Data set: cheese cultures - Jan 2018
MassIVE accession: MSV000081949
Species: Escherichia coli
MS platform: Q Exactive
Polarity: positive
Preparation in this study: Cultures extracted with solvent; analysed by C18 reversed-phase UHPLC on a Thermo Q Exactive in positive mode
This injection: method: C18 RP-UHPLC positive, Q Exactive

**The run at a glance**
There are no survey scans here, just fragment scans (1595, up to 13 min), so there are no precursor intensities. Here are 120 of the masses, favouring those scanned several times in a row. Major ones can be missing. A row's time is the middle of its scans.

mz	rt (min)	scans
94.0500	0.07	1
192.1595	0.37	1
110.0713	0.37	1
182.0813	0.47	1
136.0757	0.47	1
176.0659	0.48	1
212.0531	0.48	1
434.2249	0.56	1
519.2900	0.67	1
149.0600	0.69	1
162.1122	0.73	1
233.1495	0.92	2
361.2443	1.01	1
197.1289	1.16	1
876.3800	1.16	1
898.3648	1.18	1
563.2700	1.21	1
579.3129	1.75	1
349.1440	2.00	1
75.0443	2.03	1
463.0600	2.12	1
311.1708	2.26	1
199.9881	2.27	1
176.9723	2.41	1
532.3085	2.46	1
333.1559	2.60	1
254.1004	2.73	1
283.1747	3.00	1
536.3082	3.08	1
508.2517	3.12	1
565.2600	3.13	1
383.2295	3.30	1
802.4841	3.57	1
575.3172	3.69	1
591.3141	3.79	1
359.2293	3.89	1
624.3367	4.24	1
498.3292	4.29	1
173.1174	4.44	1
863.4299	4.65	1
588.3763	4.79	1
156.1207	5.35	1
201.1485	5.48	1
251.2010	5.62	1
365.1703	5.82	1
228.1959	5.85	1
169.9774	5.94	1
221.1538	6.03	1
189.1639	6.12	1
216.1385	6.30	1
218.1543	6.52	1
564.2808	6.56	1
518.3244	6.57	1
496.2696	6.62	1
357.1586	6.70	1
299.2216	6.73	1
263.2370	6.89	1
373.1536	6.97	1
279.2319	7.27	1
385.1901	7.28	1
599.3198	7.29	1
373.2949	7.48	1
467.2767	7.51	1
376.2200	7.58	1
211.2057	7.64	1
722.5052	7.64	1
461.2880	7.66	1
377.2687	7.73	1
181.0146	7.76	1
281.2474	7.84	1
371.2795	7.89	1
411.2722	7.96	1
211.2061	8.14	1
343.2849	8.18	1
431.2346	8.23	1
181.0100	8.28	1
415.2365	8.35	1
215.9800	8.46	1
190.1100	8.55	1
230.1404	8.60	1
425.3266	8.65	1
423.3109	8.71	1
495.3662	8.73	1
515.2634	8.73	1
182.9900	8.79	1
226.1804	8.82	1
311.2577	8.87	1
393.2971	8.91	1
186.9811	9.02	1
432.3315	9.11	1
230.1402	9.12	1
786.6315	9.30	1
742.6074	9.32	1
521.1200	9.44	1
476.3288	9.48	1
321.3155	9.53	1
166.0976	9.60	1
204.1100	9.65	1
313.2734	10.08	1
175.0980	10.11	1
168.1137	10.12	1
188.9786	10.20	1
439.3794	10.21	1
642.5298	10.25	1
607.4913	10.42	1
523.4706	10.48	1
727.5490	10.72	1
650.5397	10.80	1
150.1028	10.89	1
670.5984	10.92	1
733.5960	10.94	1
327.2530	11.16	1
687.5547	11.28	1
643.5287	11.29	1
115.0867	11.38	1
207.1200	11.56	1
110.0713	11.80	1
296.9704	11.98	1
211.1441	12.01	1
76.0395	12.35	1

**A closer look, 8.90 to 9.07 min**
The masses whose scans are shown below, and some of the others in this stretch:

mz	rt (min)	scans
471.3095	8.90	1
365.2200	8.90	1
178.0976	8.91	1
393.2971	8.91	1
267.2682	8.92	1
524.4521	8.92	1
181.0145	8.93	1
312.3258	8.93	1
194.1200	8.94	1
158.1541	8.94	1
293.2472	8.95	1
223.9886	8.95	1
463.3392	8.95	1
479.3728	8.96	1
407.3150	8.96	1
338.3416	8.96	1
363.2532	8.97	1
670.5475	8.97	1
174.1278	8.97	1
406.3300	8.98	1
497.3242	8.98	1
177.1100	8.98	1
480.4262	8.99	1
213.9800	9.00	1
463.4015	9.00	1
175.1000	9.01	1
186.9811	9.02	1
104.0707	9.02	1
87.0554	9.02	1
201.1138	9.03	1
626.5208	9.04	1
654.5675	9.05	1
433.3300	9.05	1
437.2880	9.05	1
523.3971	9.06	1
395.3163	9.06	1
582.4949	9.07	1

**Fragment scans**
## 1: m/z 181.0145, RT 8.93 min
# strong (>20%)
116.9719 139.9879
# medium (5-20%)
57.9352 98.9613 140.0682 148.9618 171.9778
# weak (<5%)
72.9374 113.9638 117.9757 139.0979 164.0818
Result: Likely inorganic or metal-containing ion. Estimated probability 0.80.

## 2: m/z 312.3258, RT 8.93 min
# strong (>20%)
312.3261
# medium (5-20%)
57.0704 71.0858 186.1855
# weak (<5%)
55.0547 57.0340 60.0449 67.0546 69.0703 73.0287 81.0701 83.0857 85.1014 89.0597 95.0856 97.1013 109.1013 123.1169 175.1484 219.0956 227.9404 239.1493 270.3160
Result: Neutral losses: C2H2O to 270.3160. Peaks explained: 186.1855 C11H24NO+, 71.0858 C5H11+, 57.0704 C4H9+. C20H42NO+; most likely C20H41NO as [M+H]+. No structure assigned. Estimated probability 0.70.

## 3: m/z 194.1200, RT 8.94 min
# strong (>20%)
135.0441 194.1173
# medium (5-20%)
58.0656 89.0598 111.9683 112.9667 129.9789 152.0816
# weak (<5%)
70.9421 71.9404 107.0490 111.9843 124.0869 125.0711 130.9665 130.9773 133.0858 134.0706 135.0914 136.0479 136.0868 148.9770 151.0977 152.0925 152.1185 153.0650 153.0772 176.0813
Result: Assigned ions: 135.0441 C8H7O2+, 58.0656 C3H8N+. C11H16NO2+; most likely C11H15NO2 as [M+H]+. No structure assigned. Estimated probability 0.82.

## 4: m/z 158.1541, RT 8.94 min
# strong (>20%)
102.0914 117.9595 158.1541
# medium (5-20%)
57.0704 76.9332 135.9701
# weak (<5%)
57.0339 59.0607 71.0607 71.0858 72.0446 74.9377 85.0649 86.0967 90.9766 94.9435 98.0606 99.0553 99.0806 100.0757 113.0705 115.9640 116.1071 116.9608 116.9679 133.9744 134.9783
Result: Neutral losses: C4H8 to 102.0914. Fragments: 102.0914 C5H12NO+, 57.0704 C4H9+. Tentative composition C9H20NO+.

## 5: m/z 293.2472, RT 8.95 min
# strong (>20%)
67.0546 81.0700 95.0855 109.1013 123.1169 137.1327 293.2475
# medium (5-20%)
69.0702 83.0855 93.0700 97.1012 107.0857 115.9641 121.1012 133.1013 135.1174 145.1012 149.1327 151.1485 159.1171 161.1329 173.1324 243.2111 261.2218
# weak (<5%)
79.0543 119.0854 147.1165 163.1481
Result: Neutral losses: CH4O to 261.2218. Assigned product ions: 95.0855 C7H11+, 81.0700 C6H9+. Tentatively the lipid FA 18:3 methyl ester (C19H32O2, [M+H]+). Estimated probability 0.84.

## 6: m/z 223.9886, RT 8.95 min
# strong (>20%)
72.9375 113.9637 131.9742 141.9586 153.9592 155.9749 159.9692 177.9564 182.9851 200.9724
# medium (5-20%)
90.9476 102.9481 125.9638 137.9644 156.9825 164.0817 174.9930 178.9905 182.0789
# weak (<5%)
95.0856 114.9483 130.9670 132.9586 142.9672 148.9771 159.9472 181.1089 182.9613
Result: Likely inorganic or metal-containing ion. Estimated probability 0.80.

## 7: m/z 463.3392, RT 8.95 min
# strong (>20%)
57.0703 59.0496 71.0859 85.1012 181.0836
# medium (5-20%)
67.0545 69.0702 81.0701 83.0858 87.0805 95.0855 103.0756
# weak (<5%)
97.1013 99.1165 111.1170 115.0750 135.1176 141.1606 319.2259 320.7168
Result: By mass alone: 85.1012 C6H13+, 81.0701 C6H9+, 71.0859 C5H11+, 59.0496 C3H7O+, 57.0703 C4H9+. Candidate ion formulas, none certain: C26H48NaO5+, score 0.08. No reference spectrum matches.

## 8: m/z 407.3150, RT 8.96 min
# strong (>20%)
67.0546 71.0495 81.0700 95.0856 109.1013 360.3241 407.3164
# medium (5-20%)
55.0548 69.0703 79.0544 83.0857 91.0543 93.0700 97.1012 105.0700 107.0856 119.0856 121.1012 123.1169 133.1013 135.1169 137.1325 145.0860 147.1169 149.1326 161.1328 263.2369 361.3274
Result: Tentative composition C25H43O4+.

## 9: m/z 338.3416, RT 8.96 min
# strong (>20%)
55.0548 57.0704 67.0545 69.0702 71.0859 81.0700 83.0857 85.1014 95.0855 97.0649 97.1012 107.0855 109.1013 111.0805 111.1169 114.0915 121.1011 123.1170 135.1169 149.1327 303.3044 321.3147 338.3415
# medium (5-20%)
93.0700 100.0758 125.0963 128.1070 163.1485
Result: Neutral losses: NH3 to 321.3147, H2O + NH3 to 303.3044. Assigned product ions: 97.1012 C7H13+, 83.0857 C6H11+. C22H44NO+; most likely C22H43NO as [M+H]+. No structure assigned. Estimated probability 0.95. Class: Fatty Acyls.

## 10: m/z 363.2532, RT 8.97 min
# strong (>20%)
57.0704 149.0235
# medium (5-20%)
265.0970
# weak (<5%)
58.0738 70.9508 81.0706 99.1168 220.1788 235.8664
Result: Assigned ions: 149.0235 C8H5O3+, 57.0704 C4H9+. [M+H]+ of C22H34O4; a weak lead is Diheptyl phthalate, CCCCCCCOC(=O)c1ccccc1C(=O)OCCCCCCC or something close to it. Estimated probability 0.64. Class: Benzene and substituted derivatives.

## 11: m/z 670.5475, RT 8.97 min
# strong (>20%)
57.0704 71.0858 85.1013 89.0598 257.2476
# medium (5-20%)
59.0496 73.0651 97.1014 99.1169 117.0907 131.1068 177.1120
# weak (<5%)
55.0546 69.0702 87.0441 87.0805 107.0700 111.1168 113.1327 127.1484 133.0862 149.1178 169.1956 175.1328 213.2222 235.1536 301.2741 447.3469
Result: Assigned product ions: 71.0858 C5H11+, 57.0704 C4H9+. C35H76NO10+; most likely C35H72O10 as [M+NH4]+. No structure assigned. Estimated probability 0.97. Class: Organooxygen compounds.
Possible structures for C35H72O10 [M+NH4]+ (probability): CCCCCCCCCCCCOCC(C)OCC(C)OCC(C)OCC(C)OCC(C)OCCOCCOCCOCCO: 0.07; CCCCCCCCCCCCOCCOCCOCCOCCOCCOCCOCCOCCOCCOCCCCC: 0.07; CCCCCCCCCCCCOCCOCCOCCOCCOC(C)COC(C)COC(C)COC(C)COC(C)CO: 0.05; CCCCCCCCCCCCOCCOCCOCCOCCOCCOCCOCCOCCOCCOCC(C)CC: 0.05; not listed: 0.76

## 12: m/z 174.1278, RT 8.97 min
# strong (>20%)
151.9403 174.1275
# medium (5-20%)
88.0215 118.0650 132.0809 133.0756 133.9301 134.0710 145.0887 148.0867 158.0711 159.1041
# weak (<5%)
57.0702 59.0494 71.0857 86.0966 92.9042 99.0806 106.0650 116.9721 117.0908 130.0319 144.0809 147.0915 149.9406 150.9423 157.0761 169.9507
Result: Neutral losses: C3H6 to 132.0809, C4H8 to 118.0650. Fragment formulas: 132.0809 C9H10N+, 118.0650 C8H8N+, 106.0650 C7H8N+, 86.0966 C5H12N+, 71.0857 C5H11+, 57.0702 C4H9+. The ion is C12H16N+.

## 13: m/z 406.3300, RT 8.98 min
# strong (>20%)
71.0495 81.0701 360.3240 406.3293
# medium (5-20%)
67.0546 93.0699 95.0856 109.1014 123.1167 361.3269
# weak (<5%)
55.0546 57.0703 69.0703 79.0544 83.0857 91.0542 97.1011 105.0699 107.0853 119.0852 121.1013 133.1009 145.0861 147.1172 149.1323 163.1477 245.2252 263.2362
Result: Neutral losses: CH2O2 to 360.3240. Tentative composition C23H45NNaO3+. A better scan would help confirm this. Estimated probability 0.73.

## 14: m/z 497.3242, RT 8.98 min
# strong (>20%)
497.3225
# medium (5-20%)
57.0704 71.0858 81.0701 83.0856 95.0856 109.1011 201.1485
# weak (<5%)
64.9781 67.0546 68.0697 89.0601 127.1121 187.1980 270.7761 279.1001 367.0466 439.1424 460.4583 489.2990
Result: Tentative composition C29H46NaO5+. This ion alone may not settle the call. Estimated probability 0.77.

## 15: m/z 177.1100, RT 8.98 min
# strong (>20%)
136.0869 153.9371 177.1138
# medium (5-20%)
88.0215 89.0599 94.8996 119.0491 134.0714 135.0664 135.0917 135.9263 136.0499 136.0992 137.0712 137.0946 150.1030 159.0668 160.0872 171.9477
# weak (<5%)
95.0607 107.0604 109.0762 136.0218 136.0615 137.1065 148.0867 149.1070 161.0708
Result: By mass alone: 109.0762 C6H9N2+, 95.0607 C5H7N2+. No formula scored well. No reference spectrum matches.

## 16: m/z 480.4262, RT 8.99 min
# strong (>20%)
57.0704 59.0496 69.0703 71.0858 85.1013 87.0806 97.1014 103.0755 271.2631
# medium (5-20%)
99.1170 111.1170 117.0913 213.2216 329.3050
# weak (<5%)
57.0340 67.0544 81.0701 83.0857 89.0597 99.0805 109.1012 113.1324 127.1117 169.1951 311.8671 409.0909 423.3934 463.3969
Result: Peaks explained: 103.0755 C5H11O2+, 87.0806 C5H11O+, 85.1013 C6H13+, 71.0858 C5H11+, 59.0496 C3H7O+, 57.0704 C4H9+. C26H58NO6+; most likely C26H54O6 as [M+NH4]+. No structure assigned. Estimated probability 0.82. Class: Organooxygen compounds.
Possible structures for C26H54O6 [M+NH4]+ (probability): CCCCCCCCCCCCOCCOCC(C)OCC(C)OCC(C)OCC(C)O (in silico): 0.12; not listed: 0.88

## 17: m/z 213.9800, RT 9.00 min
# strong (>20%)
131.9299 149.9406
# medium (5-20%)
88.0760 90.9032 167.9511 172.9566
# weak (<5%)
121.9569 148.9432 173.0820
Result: Likely inorganic or metal-containing ion. Estimated probability 0.80.

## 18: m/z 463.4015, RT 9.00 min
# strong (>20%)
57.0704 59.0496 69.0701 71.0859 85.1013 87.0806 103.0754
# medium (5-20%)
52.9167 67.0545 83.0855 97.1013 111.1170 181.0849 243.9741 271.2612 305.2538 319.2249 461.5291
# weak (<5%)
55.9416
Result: Elutes with scan 16, and the two masses fit one molecule, C26H54O6, as [M+NH4]+ there and [M+H]+ here. That would make the ion C26H55O6+.
Possible structures for C26H54O6 [M+H]+ (probability): CCCCCCCCCCCCCOCC(C)OCC(C)OCC(C)OCCOCCO: 0.40; not listed: 0.60

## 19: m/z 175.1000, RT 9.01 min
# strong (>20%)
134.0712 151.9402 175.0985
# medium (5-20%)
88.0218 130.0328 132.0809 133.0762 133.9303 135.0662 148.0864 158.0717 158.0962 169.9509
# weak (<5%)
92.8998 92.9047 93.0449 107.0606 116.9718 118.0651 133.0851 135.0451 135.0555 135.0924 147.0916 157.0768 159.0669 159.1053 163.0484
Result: By mass alone: 158.0962 C11H12N+, 133.0762 C8H9N2+, 132.0809 C9H10N+. No formula scored well. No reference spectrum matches.

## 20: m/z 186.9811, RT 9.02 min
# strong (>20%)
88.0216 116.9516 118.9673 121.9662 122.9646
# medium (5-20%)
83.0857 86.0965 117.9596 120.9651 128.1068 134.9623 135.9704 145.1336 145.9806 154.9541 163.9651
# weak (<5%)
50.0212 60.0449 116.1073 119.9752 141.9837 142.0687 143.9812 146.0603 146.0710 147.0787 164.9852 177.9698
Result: Likely inorganic or metal-containing ion. Estimated probability 0.80.

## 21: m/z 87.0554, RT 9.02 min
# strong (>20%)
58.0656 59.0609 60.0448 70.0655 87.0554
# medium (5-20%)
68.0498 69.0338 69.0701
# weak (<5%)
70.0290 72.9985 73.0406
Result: Neutral losses: HCN to 60.0448, CO to 59.0609. Fragments: 60.0448 C2H6NO+, 59.0609 C2H7N2+. C3H7N2O+; most likely C3H6N2O as [M+H]+. No structure assigned.

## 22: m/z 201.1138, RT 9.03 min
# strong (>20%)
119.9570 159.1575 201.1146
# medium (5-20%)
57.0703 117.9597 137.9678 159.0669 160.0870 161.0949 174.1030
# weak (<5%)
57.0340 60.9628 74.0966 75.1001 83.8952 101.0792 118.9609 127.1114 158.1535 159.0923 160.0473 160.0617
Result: Likely inorganic or metal-containing ion. A better scan would help confirm this. Estimated probability 0.78.

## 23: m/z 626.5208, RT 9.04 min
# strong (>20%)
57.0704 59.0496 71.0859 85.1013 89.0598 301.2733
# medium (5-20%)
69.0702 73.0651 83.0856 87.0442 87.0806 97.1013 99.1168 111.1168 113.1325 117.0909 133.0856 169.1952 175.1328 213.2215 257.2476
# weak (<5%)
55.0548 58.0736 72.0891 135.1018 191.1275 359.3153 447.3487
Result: Peaks explained: 71.0859 C5H11+, 57.0704 C4H9+. [M+NH4]+ of C33H68O9; a weak lead is CCCCCCCCCCCCCCOCC(C)OCC(C)OCC(C)OCCOCCOCCOCCOCCO or something close to it. Estimated probability 0.51. Class: Organooxygen compounds.

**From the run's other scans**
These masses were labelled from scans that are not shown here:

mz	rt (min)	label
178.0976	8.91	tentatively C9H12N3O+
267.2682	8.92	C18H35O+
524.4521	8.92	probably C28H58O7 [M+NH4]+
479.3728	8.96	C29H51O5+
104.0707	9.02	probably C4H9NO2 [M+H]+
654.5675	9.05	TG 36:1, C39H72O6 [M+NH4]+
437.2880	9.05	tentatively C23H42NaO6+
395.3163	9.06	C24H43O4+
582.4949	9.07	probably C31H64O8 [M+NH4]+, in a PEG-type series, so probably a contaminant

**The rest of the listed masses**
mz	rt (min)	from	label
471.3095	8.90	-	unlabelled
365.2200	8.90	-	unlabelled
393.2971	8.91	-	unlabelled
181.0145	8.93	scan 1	probably an inorganic or metal-containing ion
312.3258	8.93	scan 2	probably C20H41NO [M+H]+
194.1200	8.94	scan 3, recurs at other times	probably C11H15NO2 [M+H]+ (perhaps background, or a peak's tail)
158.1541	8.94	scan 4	tentatively C9H20NO+
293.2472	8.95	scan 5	tentatively FA 18:3 methyl ester, C19H32O2 [M+H]+
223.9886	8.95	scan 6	probably an inorganic or metal-containing ion
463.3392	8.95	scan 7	unlabelled
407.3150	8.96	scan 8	tentatively C25H43O4+
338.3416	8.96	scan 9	probably C22H43NO [M+H]+
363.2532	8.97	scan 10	tentatively Diheptyl phthalate or an isomer, C22H34O4 [M+H]+, usually a lab contaminant
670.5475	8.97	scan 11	probably C35H72O10 [M+NH4]+, in a PEG-type series, so probably a contaminant
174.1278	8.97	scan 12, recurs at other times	probably C12H16N+ (perhaps background, or a peak's tail)
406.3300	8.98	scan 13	tentatively C23H45NNaO3+
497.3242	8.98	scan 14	tentatively C29H46NaO5+
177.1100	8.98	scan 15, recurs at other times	unlabelled (perhaps background, or a peak's tail)
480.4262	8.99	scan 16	probably C26H54O6 [M+NH4]+
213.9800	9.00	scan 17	probably an inorganic or metal-containing ion
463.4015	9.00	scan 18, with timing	probably [M+H]+ of the molecule that gives 480.4262 (C26H54O6)
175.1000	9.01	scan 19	unlabelled
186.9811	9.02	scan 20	probably an inorganic or metal-containing ion
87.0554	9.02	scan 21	probably C3H6N2O [M+H]+
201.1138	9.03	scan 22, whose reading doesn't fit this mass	unlabelled
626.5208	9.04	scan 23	tentatively CCCCCCCCCCCCCCOCC(C)OCC(C)OCC(C)OCCOCCOCCOCCOCCO or an isomer, C33H68O9 [M+NH4]+, usually a lab contaminant
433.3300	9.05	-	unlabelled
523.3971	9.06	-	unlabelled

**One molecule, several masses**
- At 8.99 min, 2 masses probably come from one molecule, C26H54O6: 480.4262 [M+NH4]+ and 463.4015 [M+H]+.